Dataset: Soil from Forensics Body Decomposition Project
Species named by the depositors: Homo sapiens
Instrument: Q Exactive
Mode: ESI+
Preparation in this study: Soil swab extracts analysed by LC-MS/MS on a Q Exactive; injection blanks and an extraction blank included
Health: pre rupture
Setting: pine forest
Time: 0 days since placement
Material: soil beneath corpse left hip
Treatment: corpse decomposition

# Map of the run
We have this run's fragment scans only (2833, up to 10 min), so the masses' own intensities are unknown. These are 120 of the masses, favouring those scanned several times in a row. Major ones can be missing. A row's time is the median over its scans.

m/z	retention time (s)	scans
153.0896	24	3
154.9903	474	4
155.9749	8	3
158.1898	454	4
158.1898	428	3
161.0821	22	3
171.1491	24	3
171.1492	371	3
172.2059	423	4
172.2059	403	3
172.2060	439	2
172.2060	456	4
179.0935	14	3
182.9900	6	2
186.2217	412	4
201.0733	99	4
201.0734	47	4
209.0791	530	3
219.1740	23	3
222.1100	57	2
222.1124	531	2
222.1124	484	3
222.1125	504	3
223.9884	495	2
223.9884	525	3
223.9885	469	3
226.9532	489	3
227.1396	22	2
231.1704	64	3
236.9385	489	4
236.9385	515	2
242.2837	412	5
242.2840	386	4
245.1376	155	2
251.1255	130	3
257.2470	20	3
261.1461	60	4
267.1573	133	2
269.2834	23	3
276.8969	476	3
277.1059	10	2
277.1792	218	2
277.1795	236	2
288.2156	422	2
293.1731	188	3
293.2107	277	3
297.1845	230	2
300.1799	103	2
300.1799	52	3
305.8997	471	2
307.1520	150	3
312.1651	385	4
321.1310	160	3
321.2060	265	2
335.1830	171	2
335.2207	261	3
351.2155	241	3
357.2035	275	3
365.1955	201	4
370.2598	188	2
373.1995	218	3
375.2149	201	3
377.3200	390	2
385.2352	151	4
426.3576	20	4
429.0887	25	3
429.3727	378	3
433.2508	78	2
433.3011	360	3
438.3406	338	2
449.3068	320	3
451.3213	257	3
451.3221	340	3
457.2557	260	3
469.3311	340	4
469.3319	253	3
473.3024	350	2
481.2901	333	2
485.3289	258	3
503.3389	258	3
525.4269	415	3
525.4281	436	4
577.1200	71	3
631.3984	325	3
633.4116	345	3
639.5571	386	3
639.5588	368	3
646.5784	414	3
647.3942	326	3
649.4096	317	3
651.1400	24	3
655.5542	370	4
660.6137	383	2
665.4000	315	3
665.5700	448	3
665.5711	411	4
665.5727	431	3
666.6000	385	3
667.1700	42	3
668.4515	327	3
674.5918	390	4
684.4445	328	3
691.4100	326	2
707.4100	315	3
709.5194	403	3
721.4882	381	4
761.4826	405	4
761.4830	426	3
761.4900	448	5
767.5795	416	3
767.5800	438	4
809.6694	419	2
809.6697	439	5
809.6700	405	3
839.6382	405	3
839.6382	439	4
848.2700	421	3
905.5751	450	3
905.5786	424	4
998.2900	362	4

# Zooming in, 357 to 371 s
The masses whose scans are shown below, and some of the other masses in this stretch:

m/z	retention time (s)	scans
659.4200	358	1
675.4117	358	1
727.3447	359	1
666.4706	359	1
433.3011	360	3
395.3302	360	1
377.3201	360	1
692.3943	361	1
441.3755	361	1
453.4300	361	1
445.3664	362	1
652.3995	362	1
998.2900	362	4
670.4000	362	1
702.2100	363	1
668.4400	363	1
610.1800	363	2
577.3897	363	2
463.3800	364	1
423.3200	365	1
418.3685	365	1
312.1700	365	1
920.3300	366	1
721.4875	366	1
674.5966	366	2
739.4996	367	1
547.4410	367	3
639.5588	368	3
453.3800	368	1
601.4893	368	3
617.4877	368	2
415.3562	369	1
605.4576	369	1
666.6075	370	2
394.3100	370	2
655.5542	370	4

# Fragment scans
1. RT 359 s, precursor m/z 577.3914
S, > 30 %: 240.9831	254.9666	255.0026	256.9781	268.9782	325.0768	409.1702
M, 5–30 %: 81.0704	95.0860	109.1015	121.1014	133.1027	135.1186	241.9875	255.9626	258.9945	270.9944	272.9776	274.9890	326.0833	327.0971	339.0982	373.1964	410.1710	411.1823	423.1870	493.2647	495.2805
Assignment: Fragments with one fitting formula: 109.1015 C8H13+, 95.0860 C7H11+, 81.0704 C6H9+.

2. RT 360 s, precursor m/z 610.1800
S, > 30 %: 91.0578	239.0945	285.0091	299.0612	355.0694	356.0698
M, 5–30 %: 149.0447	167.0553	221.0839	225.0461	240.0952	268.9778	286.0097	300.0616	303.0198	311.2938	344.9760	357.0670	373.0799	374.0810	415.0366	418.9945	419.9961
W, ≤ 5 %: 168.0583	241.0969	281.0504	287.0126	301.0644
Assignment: Likely siloxane background ion. Confidence 0.95.

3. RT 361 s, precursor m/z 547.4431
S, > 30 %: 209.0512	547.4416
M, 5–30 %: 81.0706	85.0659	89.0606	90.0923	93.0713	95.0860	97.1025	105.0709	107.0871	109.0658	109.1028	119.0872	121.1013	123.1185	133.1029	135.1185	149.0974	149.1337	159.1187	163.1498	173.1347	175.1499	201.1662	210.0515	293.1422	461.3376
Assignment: Fragments with one fitting formula: 95.0860 C7H11+, 89.0606 C4H9O2+, 81.0706 C6H9+.

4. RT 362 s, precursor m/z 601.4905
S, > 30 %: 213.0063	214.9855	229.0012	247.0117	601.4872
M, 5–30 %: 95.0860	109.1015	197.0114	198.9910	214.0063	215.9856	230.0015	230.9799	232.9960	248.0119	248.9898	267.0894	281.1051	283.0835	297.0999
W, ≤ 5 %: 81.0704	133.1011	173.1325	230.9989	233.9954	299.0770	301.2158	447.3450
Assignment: Fragments with one fitting formula: 109.1015 C8H13+, 95.0860 C7H11+.

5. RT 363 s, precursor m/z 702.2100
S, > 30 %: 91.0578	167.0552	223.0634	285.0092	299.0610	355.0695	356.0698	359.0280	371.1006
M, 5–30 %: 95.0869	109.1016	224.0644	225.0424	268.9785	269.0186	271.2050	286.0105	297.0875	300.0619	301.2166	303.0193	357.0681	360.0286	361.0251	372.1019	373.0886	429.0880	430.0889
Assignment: Likely siloxane background ion. Confidence 0.95.

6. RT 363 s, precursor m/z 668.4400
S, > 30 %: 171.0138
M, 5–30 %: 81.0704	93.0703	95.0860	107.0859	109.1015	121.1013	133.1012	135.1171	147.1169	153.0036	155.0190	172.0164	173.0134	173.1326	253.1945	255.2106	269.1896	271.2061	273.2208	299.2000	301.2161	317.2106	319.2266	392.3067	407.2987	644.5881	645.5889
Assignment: Formula candidates: C33H68NO8P2+, score 0.23. Fragments with one fitting formula: 173.1326 C13H17+, 147.1169 C11H15+, 135.1171 C10H15+, 109.1015 C8H13+, 107.0859 C8H11+, 95.0860 C7H11+, 93.0703 C7H9+, 81.0704 C6H9+.

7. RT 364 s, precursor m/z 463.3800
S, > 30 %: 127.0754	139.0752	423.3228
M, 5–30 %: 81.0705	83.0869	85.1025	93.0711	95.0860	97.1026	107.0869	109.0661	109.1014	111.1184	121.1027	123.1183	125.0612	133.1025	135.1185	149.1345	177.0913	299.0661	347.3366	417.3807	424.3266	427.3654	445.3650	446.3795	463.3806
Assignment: Composition C29H51O4+; not identified further. This scan alone may not settle the call.

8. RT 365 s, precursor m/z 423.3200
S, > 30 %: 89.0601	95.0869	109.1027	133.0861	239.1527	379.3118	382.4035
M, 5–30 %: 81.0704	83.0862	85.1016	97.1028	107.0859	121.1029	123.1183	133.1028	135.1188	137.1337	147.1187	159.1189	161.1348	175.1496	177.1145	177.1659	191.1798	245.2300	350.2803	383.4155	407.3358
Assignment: Fragments with one fitting formula: 107.0859 C8H11+, 89.0601 C4H9O2+, 85.1016 C6H13+, 83.0862 C6H11+, 81.0704 C6H9+.

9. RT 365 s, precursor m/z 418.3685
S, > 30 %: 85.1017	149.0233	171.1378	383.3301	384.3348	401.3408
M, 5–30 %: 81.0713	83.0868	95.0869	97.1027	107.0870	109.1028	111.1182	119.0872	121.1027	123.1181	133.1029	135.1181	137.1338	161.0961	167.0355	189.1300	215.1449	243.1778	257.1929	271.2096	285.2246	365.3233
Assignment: C27H48NO2+; most likely C27H44O2 as [M+NH4]+. No structure assigned.

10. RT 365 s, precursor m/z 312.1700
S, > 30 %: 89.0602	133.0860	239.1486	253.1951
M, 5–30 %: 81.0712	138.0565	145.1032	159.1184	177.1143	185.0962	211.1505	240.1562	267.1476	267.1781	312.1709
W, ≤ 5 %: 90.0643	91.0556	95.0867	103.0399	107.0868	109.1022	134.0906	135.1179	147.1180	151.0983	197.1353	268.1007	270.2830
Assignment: Fragments with one fitting formula: 89.0602 C4H9O2+.

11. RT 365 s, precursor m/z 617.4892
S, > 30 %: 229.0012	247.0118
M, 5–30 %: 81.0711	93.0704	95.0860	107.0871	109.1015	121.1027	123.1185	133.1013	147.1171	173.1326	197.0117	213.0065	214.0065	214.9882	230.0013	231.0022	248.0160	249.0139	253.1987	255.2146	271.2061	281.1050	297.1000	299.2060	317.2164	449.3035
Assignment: Fragments with one fitting formula: 173.1326 C13H17+, 147.1171 C11H15+, 109.1015 C8H13+, 95.0860 C7H11+, 93.0704 C7H9+.

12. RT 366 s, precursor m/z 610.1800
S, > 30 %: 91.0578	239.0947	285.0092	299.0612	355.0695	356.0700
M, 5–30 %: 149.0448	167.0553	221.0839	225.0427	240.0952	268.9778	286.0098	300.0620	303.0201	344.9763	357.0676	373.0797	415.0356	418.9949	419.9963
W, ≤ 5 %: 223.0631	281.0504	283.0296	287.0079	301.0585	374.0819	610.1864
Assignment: Likely siloxane background ion. Confidence 0.95.

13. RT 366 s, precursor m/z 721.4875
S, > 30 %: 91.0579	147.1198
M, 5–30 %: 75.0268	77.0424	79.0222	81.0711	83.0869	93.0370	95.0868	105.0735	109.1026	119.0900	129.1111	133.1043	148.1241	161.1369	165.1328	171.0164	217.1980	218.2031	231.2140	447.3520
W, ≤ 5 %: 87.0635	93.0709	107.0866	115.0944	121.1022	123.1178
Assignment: Tentative composition C39H70NaO10+. Another ion of the same compound would help confirm this. Much of the strong signal is not assigned to this ion.

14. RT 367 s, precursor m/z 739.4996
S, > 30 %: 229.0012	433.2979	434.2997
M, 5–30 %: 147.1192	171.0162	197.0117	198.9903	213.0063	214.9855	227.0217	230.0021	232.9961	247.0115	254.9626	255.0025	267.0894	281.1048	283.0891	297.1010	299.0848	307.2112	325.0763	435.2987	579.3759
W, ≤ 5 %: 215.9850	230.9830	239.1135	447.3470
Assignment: Formula candidates: C40H72N2O8P+, score 0.10.

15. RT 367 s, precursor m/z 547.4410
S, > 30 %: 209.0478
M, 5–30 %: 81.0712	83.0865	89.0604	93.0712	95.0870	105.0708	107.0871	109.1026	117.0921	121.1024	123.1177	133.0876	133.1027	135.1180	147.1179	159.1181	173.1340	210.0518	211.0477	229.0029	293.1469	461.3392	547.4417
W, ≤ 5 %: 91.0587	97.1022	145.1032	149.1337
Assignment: Fragments with one fitting formula: 123.1177 C9H15+, 89.0604 C4H9O2+.

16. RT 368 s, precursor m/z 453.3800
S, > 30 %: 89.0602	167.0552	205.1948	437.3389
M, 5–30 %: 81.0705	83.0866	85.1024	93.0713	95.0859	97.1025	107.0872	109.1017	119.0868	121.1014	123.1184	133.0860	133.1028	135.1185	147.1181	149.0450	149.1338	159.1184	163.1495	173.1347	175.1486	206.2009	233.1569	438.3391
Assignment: Fragments with one fitting formula: 109.1017 C8H13+, 95.0859 C7H11+, 89.0602 C4H9O2+, 81.0705 C6H9+.

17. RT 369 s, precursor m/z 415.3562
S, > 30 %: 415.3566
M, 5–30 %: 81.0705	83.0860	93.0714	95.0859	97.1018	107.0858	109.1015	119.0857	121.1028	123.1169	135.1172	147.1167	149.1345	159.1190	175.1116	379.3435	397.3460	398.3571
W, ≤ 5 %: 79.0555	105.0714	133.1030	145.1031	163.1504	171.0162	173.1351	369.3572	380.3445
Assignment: Composition C28H47O2+; not identified further. Confidence 1.00.
Assigned peaks:
  81.0705: C6H9+
  83.0860: C6H11+
  95.0859: C7H11+
  97.1018: C7H13+
  107.0858: C8H11+
  109.1015: C8H13+
  119.0857: C9H11+
  123.1169: C9H15+
  135.1172: C10H15+
  147.1167: C11H15+
  175.1116: C12H15O+
  397.3460: C28H45O+ (loss of H2O)
  415.3566: C28H47O2+ (precursor)

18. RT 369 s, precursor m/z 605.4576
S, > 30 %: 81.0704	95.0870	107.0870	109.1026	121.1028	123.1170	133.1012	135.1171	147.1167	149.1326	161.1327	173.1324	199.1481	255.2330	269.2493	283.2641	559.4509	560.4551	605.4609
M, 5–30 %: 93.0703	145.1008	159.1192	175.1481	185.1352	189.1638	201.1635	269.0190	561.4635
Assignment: Neutral losses: CH2O2 to 559.4509. Fragments with one fitting formula: 173.1324 C13H17+, 161.1327 C12H17+, 149.1326 C11H17+, 147.1167 C11H15+, 145.1008 C11H13+, 135.1171 C10H15+, 123.1170 C9H15+, 93.0703 C7H9+, 81.0704 C6H9+.

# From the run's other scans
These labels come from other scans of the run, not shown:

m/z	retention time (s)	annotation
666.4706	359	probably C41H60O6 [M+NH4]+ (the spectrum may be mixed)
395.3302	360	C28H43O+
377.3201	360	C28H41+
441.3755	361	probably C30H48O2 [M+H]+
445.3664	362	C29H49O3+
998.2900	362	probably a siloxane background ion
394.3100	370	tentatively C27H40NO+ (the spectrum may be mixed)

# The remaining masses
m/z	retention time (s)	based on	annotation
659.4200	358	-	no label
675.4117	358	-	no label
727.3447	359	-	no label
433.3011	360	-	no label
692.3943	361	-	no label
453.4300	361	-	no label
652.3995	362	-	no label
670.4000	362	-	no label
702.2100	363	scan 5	probably a siloxane background ion
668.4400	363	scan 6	no label
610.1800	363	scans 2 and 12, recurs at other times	probably a siloxane background ion (perhaps background, or a peak's tail)
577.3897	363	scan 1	no label
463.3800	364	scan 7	probably C29H51O4+
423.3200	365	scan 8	no label
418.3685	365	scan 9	probably C27H44O2 [M+NH4]+
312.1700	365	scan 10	no label
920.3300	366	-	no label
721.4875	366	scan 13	tentatively C39H70NaO10+ (the spectrum may be mixed)
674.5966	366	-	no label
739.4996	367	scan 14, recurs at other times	no label (perhaps background, or a peak's tail)
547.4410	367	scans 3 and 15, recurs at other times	no label (perhaps background, or a peak's tail)
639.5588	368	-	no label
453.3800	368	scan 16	no label
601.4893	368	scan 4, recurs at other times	no label (perhaps background, or a peak's tail)
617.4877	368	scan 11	no label
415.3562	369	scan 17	C28H47O2+
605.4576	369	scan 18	no label
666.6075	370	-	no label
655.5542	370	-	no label